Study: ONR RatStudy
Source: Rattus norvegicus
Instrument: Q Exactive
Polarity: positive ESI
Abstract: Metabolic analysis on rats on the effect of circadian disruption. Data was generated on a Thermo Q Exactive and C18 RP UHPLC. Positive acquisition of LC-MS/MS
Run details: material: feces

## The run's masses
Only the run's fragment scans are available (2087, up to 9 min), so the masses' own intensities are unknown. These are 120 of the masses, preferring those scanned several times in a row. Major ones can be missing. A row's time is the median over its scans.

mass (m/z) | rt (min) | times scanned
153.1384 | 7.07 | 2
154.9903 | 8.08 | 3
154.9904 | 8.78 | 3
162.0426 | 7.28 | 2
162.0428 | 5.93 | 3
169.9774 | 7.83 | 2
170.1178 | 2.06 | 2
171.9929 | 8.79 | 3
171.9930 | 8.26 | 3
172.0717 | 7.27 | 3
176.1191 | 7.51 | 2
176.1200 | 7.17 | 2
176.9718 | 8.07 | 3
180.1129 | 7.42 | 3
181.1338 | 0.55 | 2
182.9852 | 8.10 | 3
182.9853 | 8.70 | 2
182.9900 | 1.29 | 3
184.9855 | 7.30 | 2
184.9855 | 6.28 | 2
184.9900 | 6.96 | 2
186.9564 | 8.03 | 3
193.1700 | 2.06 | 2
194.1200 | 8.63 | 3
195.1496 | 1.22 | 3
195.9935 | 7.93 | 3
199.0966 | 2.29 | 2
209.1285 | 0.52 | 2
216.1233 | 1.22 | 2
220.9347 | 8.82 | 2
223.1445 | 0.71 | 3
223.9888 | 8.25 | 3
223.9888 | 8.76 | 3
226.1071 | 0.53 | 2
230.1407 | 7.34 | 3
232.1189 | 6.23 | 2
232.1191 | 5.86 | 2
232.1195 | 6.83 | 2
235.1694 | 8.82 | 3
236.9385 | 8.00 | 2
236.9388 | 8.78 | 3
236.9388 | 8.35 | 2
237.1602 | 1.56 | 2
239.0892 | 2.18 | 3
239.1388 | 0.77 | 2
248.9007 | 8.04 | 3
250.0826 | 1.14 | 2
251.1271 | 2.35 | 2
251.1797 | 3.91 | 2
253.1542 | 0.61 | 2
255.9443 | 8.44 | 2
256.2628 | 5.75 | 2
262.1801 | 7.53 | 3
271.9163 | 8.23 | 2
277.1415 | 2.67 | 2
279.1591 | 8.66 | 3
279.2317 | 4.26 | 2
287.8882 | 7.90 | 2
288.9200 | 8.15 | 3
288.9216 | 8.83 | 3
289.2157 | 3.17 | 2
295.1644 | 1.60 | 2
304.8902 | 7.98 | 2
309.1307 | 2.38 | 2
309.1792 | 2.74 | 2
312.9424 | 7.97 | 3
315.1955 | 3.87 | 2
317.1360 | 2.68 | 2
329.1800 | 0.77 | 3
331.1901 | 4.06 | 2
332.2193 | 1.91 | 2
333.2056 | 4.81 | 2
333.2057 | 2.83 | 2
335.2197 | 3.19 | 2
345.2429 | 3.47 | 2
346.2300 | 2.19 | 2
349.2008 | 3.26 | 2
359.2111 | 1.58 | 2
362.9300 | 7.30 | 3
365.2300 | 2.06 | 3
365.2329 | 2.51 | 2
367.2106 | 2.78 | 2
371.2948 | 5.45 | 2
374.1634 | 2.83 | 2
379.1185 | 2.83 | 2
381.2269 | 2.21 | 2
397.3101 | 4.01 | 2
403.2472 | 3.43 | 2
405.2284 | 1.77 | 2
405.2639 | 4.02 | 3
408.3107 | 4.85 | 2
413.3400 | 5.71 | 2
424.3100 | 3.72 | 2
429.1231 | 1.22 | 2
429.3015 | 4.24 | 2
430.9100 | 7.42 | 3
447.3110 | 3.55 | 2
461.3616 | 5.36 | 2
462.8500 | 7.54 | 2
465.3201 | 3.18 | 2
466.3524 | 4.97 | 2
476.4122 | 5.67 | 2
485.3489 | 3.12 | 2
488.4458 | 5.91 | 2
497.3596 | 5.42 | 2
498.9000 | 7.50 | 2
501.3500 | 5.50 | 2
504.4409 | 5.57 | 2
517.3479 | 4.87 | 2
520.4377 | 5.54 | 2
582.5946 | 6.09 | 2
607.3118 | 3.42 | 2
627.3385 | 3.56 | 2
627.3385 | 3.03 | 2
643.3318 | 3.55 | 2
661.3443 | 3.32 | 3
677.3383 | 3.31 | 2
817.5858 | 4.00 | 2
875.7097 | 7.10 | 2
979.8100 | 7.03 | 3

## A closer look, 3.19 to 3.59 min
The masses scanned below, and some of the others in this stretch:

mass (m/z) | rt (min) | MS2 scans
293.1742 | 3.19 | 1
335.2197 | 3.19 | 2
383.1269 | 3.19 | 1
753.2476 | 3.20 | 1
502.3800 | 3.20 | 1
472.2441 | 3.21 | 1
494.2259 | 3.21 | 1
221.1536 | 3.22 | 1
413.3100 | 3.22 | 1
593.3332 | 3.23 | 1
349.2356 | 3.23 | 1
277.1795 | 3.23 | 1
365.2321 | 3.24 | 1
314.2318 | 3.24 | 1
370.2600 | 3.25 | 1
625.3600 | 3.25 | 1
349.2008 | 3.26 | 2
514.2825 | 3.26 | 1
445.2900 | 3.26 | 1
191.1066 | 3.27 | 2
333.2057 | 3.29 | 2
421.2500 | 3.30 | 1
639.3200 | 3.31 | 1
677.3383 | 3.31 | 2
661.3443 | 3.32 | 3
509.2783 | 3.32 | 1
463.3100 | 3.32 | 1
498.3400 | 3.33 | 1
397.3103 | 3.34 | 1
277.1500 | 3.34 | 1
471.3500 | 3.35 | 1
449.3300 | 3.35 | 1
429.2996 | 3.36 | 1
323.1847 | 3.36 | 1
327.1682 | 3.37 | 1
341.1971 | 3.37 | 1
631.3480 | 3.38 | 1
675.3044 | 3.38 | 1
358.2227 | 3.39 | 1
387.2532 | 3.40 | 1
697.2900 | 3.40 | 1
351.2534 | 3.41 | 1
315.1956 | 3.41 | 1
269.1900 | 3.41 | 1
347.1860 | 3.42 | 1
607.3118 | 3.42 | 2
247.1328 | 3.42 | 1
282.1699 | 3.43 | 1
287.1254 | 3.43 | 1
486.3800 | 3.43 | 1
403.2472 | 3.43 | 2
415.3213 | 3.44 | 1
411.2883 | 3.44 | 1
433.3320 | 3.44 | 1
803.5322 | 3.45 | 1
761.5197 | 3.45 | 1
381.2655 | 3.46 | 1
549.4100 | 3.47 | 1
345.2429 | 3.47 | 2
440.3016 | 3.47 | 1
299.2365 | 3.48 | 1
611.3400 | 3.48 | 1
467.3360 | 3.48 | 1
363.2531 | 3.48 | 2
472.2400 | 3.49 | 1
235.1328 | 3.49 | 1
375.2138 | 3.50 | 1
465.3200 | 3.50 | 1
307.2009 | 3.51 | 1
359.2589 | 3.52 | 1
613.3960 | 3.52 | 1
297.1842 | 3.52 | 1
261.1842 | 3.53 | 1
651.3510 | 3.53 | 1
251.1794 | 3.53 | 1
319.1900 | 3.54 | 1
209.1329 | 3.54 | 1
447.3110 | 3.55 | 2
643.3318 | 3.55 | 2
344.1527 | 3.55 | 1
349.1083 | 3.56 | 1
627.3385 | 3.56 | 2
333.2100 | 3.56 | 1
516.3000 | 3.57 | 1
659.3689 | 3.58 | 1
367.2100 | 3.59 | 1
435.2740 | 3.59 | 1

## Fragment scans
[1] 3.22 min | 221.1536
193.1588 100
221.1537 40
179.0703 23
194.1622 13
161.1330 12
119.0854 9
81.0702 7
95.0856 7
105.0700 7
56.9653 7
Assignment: The ion is C14H21O2+.
Peak formulas, by exact mass: m/z 81.0702 C6H9+; m/z 95.0856 C7H11+; m/z 105.0700 C8H9+; m/z 119.0854 C9H11+; m/z 161.1330 C12H17+ (C2H4O2 lost); m/z 193.1588 C13H21O+ (CO lost); m/z 221.1537 C14H21O2+ (precursor)

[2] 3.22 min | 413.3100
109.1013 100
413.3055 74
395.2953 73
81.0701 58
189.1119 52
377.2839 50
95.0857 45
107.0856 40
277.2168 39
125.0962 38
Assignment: Low-mass fragments fit 109.1013 C8H13+, 107.0856 C8H11+, 95.0857 C7H11+, 81.0701 C6H9+. No confident formula. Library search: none.

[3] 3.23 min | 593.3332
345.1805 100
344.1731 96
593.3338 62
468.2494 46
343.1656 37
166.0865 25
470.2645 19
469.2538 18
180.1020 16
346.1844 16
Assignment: Ion C33H45N4O6+, likely [M+H]+ of C33H44N4O6; structure open. Class: Tetrapyrroles and derivatives.
Ranked candidates for C33H44N4O6 [M+H]+: 12% CCC1=C(C)C(=O)NC1CC1=NC(=Cc2[nH]c(CC3NC(=O)C(CC)C3C)c(C)c2CCC(=O)O)C(CCC(=O)O)=C1C (in silico); 4% CCC=C(C)C(Cc1[nH]c(C=C2N=C(CC3NC(=O)C(C)=C3CC)C(C)=C2CCC(=O)O)c(CCC(=O)O)c1C)NC=O; 84% none of these
Peak formulas, by exact mass: m/z 166.0865 C9H12NO2+; m/z 180.1020 C10H14NO2+; m/z 343.1656 C19H23N2O4+; m/z 344.1731 C19H24N2O4+•; m/z 345.1805 C19H25N2O4+; m/z 468.2494 C26H34N3O5+; m/z 470.2645 C26H36N3O5+; m/z 593.3338 C33H45N4O6+ (precursor)

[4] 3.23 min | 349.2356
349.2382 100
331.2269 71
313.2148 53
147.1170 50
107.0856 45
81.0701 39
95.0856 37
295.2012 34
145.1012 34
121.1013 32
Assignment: Tentatively Alfadolone, CC12CC(=O)C3C(CCC4CC(O)CCC43C)C1CCC2C(=O)CO or a related isomer (C21H32O4, [M+H]+).
Ranked candidates for C21H32O4 [M+H]+: 46% Alfadolone, CC12CC(=O)C3C(CCC4CC(O)CCC43C)C1CCC2C(=O)CO; 20% CC(=O)C1(O)CCC2C3CCC4CC(O)CCC4(C)C3C(=O)CC21C; 7% CC(=O)C1CCC2C3CCC4CC(O)C(O)CC4(C)C3C(=O)CC12C; 27% none of these
Peak formulas, by exact mass: m/z 81.0701 C6H9+; m/z 95.0856 C7H11+; m/z 107.0856 C8H11+; m/z 121.1013 C9H13+; m/z 145.1012 C11H13+; m/z 147.1170 C11H15+; m/z 313.2148 C21H29O2+ (2 H2O lost); m/z 331.2269 C21H31O3+ (H2O lost); m/z 349.2382 C21H33O4+ (precursor)

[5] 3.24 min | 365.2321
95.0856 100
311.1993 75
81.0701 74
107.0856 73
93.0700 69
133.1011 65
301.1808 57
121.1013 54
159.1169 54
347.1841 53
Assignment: Ion C21H33O5+, likely [M+H]+ of C21H32O5; structure open.
Ranked candidates for C21H32O5 [M+H]+: 46% Tetrahydrocortisone, CC12CCC(O)CC1CCC1C2C(=O)CC2(C)C1CCC2(O)C(=O)CO; 4% Tetrahydroaldosterone, CC12CCC(O)CC1CCC1C2C2CC3(C(O)O2)C(C(=O)CO)CCC13; 50% none of these
Peak formulas, by exact mass: m/z 81.0701 C6H9+; m/z 93.0700 C7H9+; m/z 95.0856 C7H11+; m/z 107.0856 C8H11+; m/z 121.1013 C9H13+; m/z 133.1011 C10H13+; m/z 159.1169 C12H15+; m/z 301.1808 C19H25O3+; m/z 311.1993 C21H27O2+ (3 H2O lost)

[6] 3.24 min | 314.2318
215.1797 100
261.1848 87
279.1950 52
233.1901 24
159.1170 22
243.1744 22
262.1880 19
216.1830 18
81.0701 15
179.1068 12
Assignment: The ion is C17H32NO4+.
Peak formulas, by exact mass: m/z 81.0701 C6H9+; m/z 159.1170 C12H15+; m/z 215.1797 C16H23+; m/z 233.1901 C16H25O+; m/z 243.1744 C17H23O+; m/z 261.1848 C17H25O2+ (2 H2O + NH3 lost); m/z 279.1950 C17H27O3+ (H2O + NH3 lost)

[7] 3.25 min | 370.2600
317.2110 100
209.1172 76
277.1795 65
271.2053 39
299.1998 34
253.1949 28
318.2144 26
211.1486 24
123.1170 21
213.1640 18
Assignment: Ion C20H36NO5+, likely [M+NH4]+ of C20H32O5; structure open.
Peak formulas, by exact mass: m/z 123.1170 C9H15+; m/z 209.1172 C12H17O3+; m/z 253.1949 C19H25+; m/z 271.2053 C19H27O+; m/z 277.1795 C17H25O3+; m/z 299.1998 C20H27O2+; m/z 317.2110 C20H29O3+ (2 H2O + NH3 lost)

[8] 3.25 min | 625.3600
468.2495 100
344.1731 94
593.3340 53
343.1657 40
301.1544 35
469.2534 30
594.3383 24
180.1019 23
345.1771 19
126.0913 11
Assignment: Ion C34H49N4O7+, likely [M+H]+ of C34H48N4O7; structure open. Class: Tetrapyrroles and derivatives.
Peak formulas, by exact mass: m/z 126.0913 C7H12NO+; m/z 180.1019 C10H14NO2+; m/z 301.1544 C17H21N2O3+; m/z 343.1657 C19H23N2O4+; m/z 344.1731 C19H24N2O4+•; m/z 468.2495 C26H34N3O5+; m/z 593.3340 C33H45N4O6+ (CH4O lost)

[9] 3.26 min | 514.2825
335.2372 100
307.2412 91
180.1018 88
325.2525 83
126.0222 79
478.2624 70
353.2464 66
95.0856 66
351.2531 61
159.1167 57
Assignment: Ion C26H44NO7S+, likely [M+H]+ of C26H43NO7S; structure open. Class: Steroids and steroid derivatives.
Ranked candidates for C26H43NO7S [M+H]+: 20% CC(=CCC(=O)NCCS(=O)(=O)O)C1CCC2C3C(O)C(O)C4CC(O)CCC4(C)C3CCC12C (in silico); 3% CC(C=CC(=O)NCCS(=O)(=O)O)C1CCC2C3C(O)CC4CC(O)CCC4(C)C3CC(O)C12C (in silico); 77% none of these
Peak formulas, by exact mass: m/z 95.0856 C7H11+; m/z 126.0222 C2H8NO3S+; m/z 159.1167 C12H15+; m/z 180.1018 C10H14NO2+; m/z 307.2412 C23H31+; m/z 325.2525 C23H33O+; m/z 335.2372 C24H31O+; m/z 351.2531 C21H35O4+; m/z 353.2464 C24H33O2+; m/z 478.2624 C26H40NO5S+ (2 H2O lost)

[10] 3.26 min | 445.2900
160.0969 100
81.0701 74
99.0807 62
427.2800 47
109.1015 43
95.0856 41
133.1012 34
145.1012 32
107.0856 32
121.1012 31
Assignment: Mass differences fit H2O to 427.2800. Candidate ion formulas, none certain: C22H41N2O7+ 0.57. Top candidate: [M+H]+ of C22H40N2O7. Assuming C22H41N2O7+: assigned product ions: 427.2800 C22H39N2O6+, 160.0969 C7H14NO3+, 145.1012 C11H13+, 133.1012 C10H13+, 121.1012 C9H13+, 109.1015 C8H13+, 107.0856 C8H11+, 99.0807 C6H11O+, 95.0856 C7H11+, 81.0701 C6H9+. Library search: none.

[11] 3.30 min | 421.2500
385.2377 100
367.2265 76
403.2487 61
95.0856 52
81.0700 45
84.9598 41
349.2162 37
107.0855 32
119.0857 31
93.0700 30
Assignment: Low-mass fragments fit 119.0857 C9H11+, 107.0855 C8H11+, 95.0856 C7H11+, 93.0700 C7H9+, 81.0700 C6H9+. No confident formula. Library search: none.

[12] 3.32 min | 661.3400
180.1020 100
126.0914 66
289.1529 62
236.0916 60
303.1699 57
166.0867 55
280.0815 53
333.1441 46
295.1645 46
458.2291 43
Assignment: Tentative composition C33H49N4O10+.
Peak formulas, by exact mass: m/z 126.0914 C7H12NO+; m/z 166.0867 C9H12NO2+; m/z 180.1020 C10H14NO2+; m/z 236.0916 C12H14NO4+; m/z 280.0815 C13H14NO6+; m/z 295.1645 C15H23N2O4+; m/z 303.1699 C17H23N2O3+; m/z 333.1441 C17H21N2O5+; m/z 458.2291 C24H32N3O6+

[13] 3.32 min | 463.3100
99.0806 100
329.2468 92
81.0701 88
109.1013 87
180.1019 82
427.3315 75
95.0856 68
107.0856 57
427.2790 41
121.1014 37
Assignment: Mass differences fit HCl to 427.3315. Low-mass fragments fit 121.1014 C9H13+, 109.1013 C8H13+, 107.0856 C8H11+, 95.0856 C7H11+, 81.0701 C6H9+. No confident formula. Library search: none.

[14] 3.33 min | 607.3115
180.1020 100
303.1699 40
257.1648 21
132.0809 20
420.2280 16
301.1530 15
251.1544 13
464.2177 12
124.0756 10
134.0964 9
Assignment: Ion C33H43N4O7+, likely [M+H]+ of C33H42N4O7; structure open.
Peak formulas, by exact mass: m/z 124.0756 C7H10NO+; m/z 132.0809 C9H10N+; m/z 134.0964 C9H12N+; m/z 180.1020 C10H14NO2+; m/z 251.1544 C17H19N2+; m/z 257.1648 C16H21N2O+; m/z 303.1699 C17H23N2O3+; m/z 420.2280 C25H30N3O3+; m/z 464.2177 C26H30N3O5+

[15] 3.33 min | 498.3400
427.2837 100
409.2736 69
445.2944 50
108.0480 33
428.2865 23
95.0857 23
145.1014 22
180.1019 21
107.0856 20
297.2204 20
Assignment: Tentative composition C27H48NO7+. A better scan would help confirm this.
Peak formulas, by exact mass: m/z 95.0857 C7H11+; m/z 107.0856 C8H11+; m/z 145.1014 C11H13+; m/z 180.1019 C10H14NO2+; m/z 409.2736 C27H37O3+; m/z 427.2837 C27H39O4+; m/z 445.2944 C27H41O5+ (2 H2O + NH3 lost)

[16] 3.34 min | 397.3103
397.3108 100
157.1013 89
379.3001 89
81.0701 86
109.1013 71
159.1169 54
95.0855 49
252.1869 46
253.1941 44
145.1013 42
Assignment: The ion is C27H41O2+. Class: Steroids and steroid derivatives.
Peak formulas, by exact mass: m/z 81.0701 C6H9+; m/z 95.0855 C7H11+; m/z 109.1013 C8H13+; m/z 145.1013 C11H13+; m/z 157.1013 C12H13+; m/z 159.1169 C12H15+; m/z 252.1869 C19H24+•; m/z 253.1941 C19H25+; m/z 379.3001 C27H39O+ (H2O lost); m/z 397.3108 C27H41O2+ (precursor)

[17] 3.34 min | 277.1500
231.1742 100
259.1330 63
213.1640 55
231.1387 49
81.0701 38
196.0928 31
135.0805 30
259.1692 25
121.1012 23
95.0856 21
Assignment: No confident formula. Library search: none.

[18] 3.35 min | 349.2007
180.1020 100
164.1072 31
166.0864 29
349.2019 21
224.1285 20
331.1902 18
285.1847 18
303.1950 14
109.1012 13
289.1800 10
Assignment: Tentative composition C20H29O5+. Some main peaks are unassigned, so the spectrum may be mixed.

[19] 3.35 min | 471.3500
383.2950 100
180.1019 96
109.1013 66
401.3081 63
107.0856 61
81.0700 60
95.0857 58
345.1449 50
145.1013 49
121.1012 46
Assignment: Tentative composition C30H47O4+. This ion alone may not settle the call.
Peak formulas, by exact mass: m/z 81.0700 C6H9+; m/z 95.0857 C7H11+; m/z 107.0856 C8H11+; m/z 109.1013 C8H13+; m/z 121.1012 C9H13+; m/z 145.1013 C11H13+; m/z 383.2950 C26H39O2+ (C4H8O2 lost); m/z 401.3081 C26H41O3+ (C4H6O lost)

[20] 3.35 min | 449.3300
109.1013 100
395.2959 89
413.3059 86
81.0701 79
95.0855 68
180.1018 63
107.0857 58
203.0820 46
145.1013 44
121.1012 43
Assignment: The ion is C27H45O5+. Class: Steroids and steroid derivatives.
Peak formulas, by exact mass: m/z 81.0701 C6H9+; m/z 95.0855 C7H11+; m/z 107.0857 C8H11+; m/z 109.1013 C8H13+; m/z 121.1012 C9H13+; m/z 145.1013 C11H13+; m/z 395.2959 C27H39O2+ (3 H2O lost); m/z 413.3059 C27H41O3+ (2 H2O lost)

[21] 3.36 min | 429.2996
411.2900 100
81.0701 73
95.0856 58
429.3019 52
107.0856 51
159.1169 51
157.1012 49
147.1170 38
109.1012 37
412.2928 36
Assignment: The ion is C27H41O4+.
Peak formulas, by exact mass: m/z 81.0701 C6H9+; m/z 95.0856 C7H11+; m/z 107.0856 C8H11+; m/z 109.1012 C8H13+; m/z 147.1170 C11H15+; m/z 157.1012 C12H13+; m/z 159.1169 C12H15+; m/z 411.2900 C27H39O3+ (H2O lost); m/z 429.3019 C27H41O4+ (precursor)

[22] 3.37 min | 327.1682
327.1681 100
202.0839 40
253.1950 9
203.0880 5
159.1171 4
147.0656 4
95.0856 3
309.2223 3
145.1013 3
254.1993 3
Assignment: Low-mass fragments fit 159.1171 C12H15+, 145.1013 C11H13+, 95.0856 C7H11+. No confident formula. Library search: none.

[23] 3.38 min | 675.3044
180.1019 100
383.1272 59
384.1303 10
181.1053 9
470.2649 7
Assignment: Tentative composition C34H44N4NaO9+. This ion alone may not settle the call.
Peak formulas, by exact mass: m/z 180.1019 C10H14NO2+

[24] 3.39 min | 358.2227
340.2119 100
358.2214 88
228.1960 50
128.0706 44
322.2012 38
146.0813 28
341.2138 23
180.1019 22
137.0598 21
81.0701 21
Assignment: Tentative composition C18H32NO6+. A better scan would help confirm this.
Peak formulas, by exact mass: m/z 81.0701 C6H9+; m/z 128.0706 C6H10NO2+; m/z 137.0598 C8H9O2+; m/z 146.0813 C6H12NO3+; m/z 180.1019 C10H14NO2+; m/z 228.1960 C13H26NO2+; m/z 322.2012 C18H28NO4+ (2 H2O lost); m/z 340.2119 C18H30NO5+ (H2O lost); m/z 358.2214 C18H32NO6+ (precursor)

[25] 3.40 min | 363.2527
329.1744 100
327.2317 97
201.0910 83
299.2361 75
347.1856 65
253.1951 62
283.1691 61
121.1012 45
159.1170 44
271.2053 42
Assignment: Ion C22H35O4+, likely [M+H]+ of C22H34O4; structure open.
Ranked candidates for C22H34O4 [M+H]+: 20% CC(C(=O)O)C1CCC2C3CCC4CC(O)CCC4(C)C3C(=O)CC12C; 7% CC1CCC2C3CCC(C(C)C(=O)O)C3(C)CC(=O)C23CCCC(C1)O3; 6% CC1C(=O)OC2CC3C4CCC5CC(O)C(O)CC5(C)C4CCC3(C)C21; 67% none of these
Peak formulas, by exact mass: m/z 121.1012 C9H13+; m/z 159.1170 C12H15+; m/z 253.1951 C19H25+; m/z 271.2053 C19H27O+ (C3H8O3 lost); m/z 283.1691 C19H23O2+; m/z 299.2361 C21H31O+ (CH2O2 + H2O lost); m/z 327.2317 C22H31O2+ (2 H2O lost)

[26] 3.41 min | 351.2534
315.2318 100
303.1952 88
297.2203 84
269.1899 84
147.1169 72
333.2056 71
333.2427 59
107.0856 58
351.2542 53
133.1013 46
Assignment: Tentative composition C21H35O4+.
Ranked candidates for C21H34O4 [M+H]+: 13% 3alpha,20alpha,21-Trihydroxy-5beta-pregnane-11-one, CC12CC(=O)C3C(CCC4CC(O)CCC43C)C1CCC2C(O)CO; 6% Pregnanetriolone, CC(O)C1(O)CCC2C3CCC4CC(O)CCC4(C)C3C(=O)CC21C; 81% none of these
Peak formulas, by exact mass: m/z 107.0856 C8H11+; m/z 133.1013 C10H13+; m/z 147.1169 C11H15+; m/z 269.1899 C19H25O+; m/z 297.2203 C21H29O+ (3 H2O lost); m/z 303.1952 C19H27O3+; m/z 315.2318 C21H31O2+ (2 H2O lost); m/z 333.2427 C21H33O3+ (H2O lost); m/z 351.2542 C21H35O4+ (precursor)

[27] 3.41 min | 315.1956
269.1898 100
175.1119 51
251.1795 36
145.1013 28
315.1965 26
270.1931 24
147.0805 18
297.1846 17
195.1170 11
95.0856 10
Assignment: Level 3: related to the [M+H-H2O]+ ion of 7-hydroxy-1,4a-dimethyl-9-oxo-7-propan-2-yl-2,3,4,4b,5,6,10,10a-octahydrophenanthrene-1-carboxylic acid, CC(C)C1(O)C=C2C(=O)CC3C(C)(C(=O)O)CCCC3(C)C2CC1, with -H2 (-2.0157 Da). (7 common, 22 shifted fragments) That gives C20H27O3+. Treat the relationship as a lead only.
Peak formulas, by exact mass: m/z 95.0856 C7H11+; m/z 145.1013 C11H13+; m/z 147.0805 C10H11O+; m/z 175.1119 C12H15O+; m/z 195.1170 C15H15+; m/z 251.1795 C19H23+ (CH2O2 + H2O lost); m/z 269.1898 C19H25O+ (CH2O2 lost); m/z 297.1846 C20H25O2+ (H2O lost); m/z 315.1965 C20H27O3+ (precursor)

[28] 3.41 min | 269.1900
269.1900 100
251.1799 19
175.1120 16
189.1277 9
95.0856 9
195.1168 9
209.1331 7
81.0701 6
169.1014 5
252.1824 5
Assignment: The ion is C19H25O+.
Peak formulas, by exact mass: m/z 81.0701 C6H9+; m/z 95.0856 C7H11+; m/z 169.1014 C13H13+; m/z 175.1120 C12H15O+ (C7H10 lost); m/z 189.1277 C13H17O+ (C6H8 lost); m/z 195.1168 C15H15+ (C4H10O lost); m/z 209.1331 C16H17+ (C3H8O lost); m/z 251.1799 C19H23+ (H2O lost); m/z 269.1900 C19H25O+ (precursor)

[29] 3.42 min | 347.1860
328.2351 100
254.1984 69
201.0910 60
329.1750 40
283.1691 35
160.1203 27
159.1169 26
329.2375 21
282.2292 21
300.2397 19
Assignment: Ion C20H27O5+, likely [M+H]+ of C20H26O5; structure open.

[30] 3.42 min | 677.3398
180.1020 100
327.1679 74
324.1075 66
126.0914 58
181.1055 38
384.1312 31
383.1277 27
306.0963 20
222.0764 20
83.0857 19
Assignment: Low-mass fragments fit 83.0857 C6H11+. No confident formula. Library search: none.

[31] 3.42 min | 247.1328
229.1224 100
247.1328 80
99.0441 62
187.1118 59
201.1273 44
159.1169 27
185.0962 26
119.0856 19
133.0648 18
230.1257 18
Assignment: The ion is C15H19O3+.
Peak formulas, by exact mass: m/z 99.0441 C5H7O2+; m/z 119.0856 C9H11+; m/z 133.0648 C9H9O+; m/z 159.1169 C12H15+ (C3H4O3 lost); m/z 185.0962 C13H13O+ (C2H6O2 lost); m/z 187.1118 C13H15O+ (C2H4O2 lost); m/z 201.1273 C14H17O+ (CH2O2 lost); m/z 229.1224 C15H17O2+ (H2O lost); m/z 247.1328 C15H19O3+ (precursor)

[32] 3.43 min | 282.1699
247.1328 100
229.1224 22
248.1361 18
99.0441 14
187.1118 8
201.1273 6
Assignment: Ion C15H24NO4+, likely [M+NH4]+ of C15H20O4; structure open.
Peak formulas, by exact mass: m/z 99.0441 C5H7O2+; m/z 187.1118 C13H15O+; m/z 201.1273 C14H17O+; m/z 229.1224 C15H17O2+ (2 H2O + NH3 lost); m/z 247.1328 C15H19O3+ (H2O + NH3 lost)

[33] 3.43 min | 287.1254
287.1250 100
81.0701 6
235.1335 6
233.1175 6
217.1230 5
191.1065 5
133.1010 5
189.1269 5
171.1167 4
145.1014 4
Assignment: Elutes with scan 32, and together they fit one molecule, C15H20O4, as [M+NH4]+ there and [M+Na]+ here. That would make the ion C15H20NaO4+.
Peak formulas, by exact mass: m/z 81.0701 C6H9+; m/z 133.1010 C10H13+; m/z 145.1014 C11H13+; m/z 171.1167 C13H15+; m/z 189.1269 C13H17O+ (C2H3NaO3 lost); m/z 191.1065 C12H15O2+ (C3H5NaO2 lost); m/z 217.1230 C14H17O2+ (CH3NaO2 lost); m/z 233.1175 C14H17O3+ (CH3NaO lost); m/z 235.1335 C14H19O3+ (CHNaO lost); m/z 287.1250 C15H20NaO4+ (precursor)

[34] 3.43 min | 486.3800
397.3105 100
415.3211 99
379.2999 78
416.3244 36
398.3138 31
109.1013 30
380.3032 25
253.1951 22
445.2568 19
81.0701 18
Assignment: Ion C27H52NO6+, likely [M+NH4]+ of C27H48O6; structure open.
Peak formulas, by exact mass: m/z 81.0701 C6H9+; m/z 109.1013 C8H13+; m/z 253.1951 C19H25+; m/z 397.3105 C27H41O2+; m/z 415.3211 C27H43O3+

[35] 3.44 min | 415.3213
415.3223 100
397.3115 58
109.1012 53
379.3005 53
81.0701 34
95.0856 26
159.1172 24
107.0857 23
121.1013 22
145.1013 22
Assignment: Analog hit: 5beta-Bufol | CC(CCCC(C)(O)CO)C1CCC2C3C(O)CC4CC(O)CCC4(C)C3CC(O)C12C | [M+H-2H2O]+ | delta -2.0157 | -H2. (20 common, 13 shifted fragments) That gives C27H43O3+. The formula is firmer than the structure.
Peak formulas, by exact mass: m/z 95.0856 C7H11+; m/z 107.0857 C8H11+; m/z 109.1012 C8H13+; m/z 121.1013 C9H13+; m/z 145.1013 C11H13+; m/z 159.1172 C12H15+; m/z 379.3005 C27H39O+ (2 H2O lost); m/z 397.3115 C27H41O2+ (H2O lost); m/z 415.3223 C27H43O3+ (precursor)

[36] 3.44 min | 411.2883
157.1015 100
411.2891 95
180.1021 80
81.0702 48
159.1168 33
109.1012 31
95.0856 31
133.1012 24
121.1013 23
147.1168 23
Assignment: The ion is C27H39O3+.
Peak formulas, by exact mass: m/z 81.0702 C6H9+; m/z 95.0856 C7H11+; m/z 109.1012 C8H13+; m/z 121.1013 C9H13+; m/z 133.1012 C10H13+; m/z 147.1168 C11H15+; m/z 157.1015 C12H13+; m/z 159.1168 C12H15+; m/z 411.2891 C27H39O3+ (precursor)

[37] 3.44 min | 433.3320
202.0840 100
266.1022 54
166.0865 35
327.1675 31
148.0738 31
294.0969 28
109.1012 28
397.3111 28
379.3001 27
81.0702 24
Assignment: Comes out with scan 34, and together they fit one molecule, C27H48O6, as [M+NH4]+ there and [M+H-2H2O]+ here. The ion is then C27H45O4+.

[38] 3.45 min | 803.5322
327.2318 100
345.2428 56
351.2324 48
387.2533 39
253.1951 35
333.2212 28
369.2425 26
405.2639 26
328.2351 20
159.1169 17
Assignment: Low-mass fragments fit 159.1169 C12H15+. No confident formula. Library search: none.

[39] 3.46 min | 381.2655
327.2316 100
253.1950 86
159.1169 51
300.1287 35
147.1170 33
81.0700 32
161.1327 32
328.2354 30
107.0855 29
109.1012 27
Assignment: Ion C22H37O5+, likely [M+H]+ of C22H36O5; structure open.
Ranked candidates for C22H36O5 [M+H]+: 29% Dinorhyocholic acid, CC(C(=O)O)C1CCC2C3C(O)C(O)C4CC(O)CCC4(C)C3CCC12C; 7% Dinoravicholic acid, CC(C(=O)O)C1C(O)CC2C3C(O)CC4CC(O)CCC4(C)C3CCC21C; 64% none of these
Peak formulas, by exact mass: m/z 81.0700 C6H9+; m/z 107.0855 C8H11+; m/z 109.1012 C8H13+; m/z 147.1170 C11H15+; m/z 159.1169 C12H15+; m/z 161.1327 C12H17+; m/z 253.1950 C19H25+; m/z 327.2316 C22H31O2+ (3 H2O lost)

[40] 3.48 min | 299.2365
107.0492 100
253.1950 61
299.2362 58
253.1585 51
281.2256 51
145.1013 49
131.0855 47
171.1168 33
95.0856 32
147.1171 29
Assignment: The ion is C21H31O+.
Peak formulas, by exact mass: m/z 95.0856 C7H11+; m/z 107.0492 C7H7O+; m/z 131.0855 C10H11+; m/z 145.1013 C11H13+; m/z 147.1171 C11H15+; m/z 171.1168 C13H15+; m/z 253.1950 C19H25+ (C2H6O lost); m/z 281.2256 C21H29+ (H2O lost); m/z 299.2362 C21H31O+ (precursor)

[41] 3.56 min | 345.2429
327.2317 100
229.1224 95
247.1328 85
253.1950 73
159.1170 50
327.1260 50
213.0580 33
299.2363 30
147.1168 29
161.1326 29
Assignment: Comes out with scan 39, and the two masses fit one molecule, C22H36O5, as [M+H]+ there and [M+H-2H2O]+ here. The ion is then C22H33O3+.
Peak formulas, by exact mass: m/z 147.1168 C11H15+; m/z 159.1170 C12H15+; m/z 161.1326 C12H17+; m/z 229.1224 C15H17O2+; m/z 247.1328 C15H19O3+ (C7H14 lost); m/z 253.1950 C19H25+ (C3H8O3 lost); m/z 299.2363 C21H31O+ (CH2O2 lost); m/z 327.2317 C22H31O2+ (H2O lost)

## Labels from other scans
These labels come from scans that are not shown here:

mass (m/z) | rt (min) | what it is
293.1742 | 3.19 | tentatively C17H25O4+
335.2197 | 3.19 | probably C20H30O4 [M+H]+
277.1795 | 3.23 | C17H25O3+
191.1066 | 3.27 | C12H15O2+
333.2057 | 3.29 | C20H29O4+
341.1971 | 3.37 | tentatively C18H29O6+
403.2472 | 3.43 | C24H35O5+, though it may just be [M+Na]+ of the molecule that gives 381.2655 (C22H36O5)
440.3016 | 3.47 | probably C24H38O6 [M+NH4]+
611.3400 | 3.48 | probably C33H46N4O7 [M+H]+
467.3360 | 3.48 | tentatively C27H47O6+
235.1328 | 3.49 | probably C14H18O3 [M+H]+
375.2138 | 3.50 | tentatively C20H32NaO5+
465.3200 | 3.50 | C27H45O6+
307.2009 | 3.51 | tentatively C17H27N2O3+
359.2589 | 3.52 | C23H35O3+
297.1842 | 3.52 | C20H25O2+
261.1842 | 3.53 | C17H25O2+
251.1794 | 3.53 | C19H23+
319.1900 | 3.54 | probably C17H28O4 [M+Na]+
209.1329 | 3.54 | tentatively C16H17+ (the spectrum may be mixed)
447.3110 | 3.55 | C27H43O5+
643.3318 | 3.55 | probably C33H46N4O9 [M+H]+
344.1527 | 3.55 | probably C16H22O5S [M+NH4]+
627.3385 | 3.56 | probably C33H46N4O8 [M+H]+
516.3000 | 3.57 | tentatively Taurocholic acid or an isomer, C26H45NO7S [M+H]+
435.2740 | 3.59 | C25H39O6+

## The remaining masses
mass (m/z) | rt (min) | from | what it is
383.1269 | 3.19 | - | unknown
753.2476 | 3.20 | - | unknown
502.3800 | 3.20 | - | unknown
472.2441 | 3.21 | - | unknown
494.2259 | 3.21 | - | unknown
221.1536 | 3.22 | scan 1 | C14H21O2+
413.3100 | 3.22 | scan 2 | unknown
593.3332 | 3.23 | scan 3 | probably C33H44N4O6 [M+H]+
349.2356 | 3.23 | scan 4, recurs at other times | tentatively Alfadolone or an isomer, C21H32O4 [M+H]+ (perhaps background, or a peak's tail)
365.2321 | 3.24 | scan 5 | probably C21H32O5 [M+H]+
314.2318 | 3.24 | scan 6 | C17H32NO4+
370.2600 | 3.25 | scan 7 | probably C20H32O5 [M+NH4]+
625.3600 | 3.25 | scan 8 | probably C34H48N4O7 [M+H]+
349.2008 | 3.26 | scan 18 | tentatively C20H29O5+ (the spectrum may be mixed)
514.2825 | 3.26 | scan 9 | probably C26H43NO7S [M+H]+
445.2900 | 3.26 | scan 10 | unknown
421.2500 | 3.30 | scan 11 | unknown
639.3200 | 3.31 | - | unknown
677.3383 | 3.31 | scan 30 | unknown
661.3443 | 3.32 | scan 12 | tentatively C33H49N4O10+
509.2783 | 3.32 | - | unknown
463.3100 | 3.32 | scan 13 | unknown
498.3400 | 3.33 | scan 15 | tentatively C27H48NO7+
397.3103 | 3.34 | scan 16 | C27H41O2+
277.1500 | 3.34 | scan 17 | unknown
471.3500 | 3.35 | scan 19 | tentatively C30H47O4+
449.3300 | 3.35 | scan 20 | C27H45O5+
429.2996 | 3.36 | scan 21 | C27H41O4+
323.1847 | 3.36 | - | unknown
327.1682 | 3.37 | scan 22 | unknown
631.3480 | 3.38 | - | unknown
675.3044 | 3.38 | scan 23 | tentatively C34H44N4NaO9+
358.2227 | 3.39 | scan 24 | tentatively C18H32NO6+
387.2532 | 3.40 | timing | probably [M+H-2H2O]+ of the molecule that gives 440.3016 (C24H38O6)
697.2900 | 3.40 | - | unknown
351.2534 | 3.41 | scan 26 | tentatively C21H35O4+
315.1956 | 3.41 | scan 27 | C20H27O3+
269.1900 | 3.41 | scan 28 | C19H25O+
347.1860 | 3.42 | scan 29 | probably C20H26O5 [M+H]+
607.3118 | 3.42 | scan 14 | probably C33H42N4O7 [M+H]+
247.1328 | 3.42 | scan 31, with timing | probably [M+H-H2O]+ of the molecule that gives 282.1699 (C15H20O4)
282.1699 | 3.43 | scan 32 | probably C15H20O4 [M+NH4]+
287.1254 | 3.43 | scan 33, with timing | probably [M+Na]+ of the molecule that gives 282.1699 (C15H20O4)
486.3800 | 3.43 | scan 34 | probably C27H48O6 [M+NH4]+
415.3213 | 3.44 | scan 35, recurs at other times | C27H43O3+ (perhaps background, or a peak's tail)
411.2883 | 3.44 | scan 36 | C27H39O3+
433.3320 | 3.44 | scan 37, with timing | probably [M+H-2H2O]+ of the molecule that gives 486.3800 (C27H48O6)
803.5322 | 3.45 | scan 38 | unknown
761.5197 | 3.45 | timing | probably [2M+H]+ of the molecule that gives 381.2655 (C22H36O5)
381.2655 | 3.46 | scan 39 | probably C22H36O5 [M+H]+
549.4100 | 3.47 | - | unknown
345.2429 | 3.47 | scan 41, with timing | probably [M+H-2H2O]+ of the molecule that gives 381.2655 (C22H36O5)
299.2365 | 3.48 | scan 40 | C21H31O+
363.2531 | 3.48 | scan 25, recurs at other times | probably C22H34O4 [M+H]+ (perhaps background, or a peak's tail)
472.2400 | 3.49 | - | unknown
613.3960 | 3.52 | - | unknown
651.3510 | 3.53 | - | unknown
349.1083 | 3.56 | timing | probably [M+Na]+ of the molecule that gives 344.1527 (C16H22O5S)
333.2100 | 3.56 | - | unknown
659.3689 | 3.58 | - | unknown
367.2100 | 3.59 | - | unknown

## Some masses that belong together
- At 3.43 min, 3 masses probably come from one molecule, C15H20O4: 282.1699 [M+NH4]+, 287.1254 [M+Na]+ and 247.1328 [M+H-H2O]+.
- At 3.43 min, 2 masses probably come from one molecule, C27H48O6: 486.3800 [M+NH4]+ and 433.3320 [M+H-2H2O]+.
- At 3.46 min, 3 masses probably come from one molecule, C22H36O5: 381.2655 [M+H]+, 345.2429 [M+H-2H2O]+ and 761.5197 [2M+H]+.
- At 3.47 min, 2 masses probably come from one molecule, C24H38O6: 440.3016 [M+NH4]+ and 387.2532 [M+H-2H2O]+.
- At 3.55 min, 2 masses probably come from one molecule, C16H22O5S: 344.1527 [M+NH4]+ and 349.1083 [M+Na]+.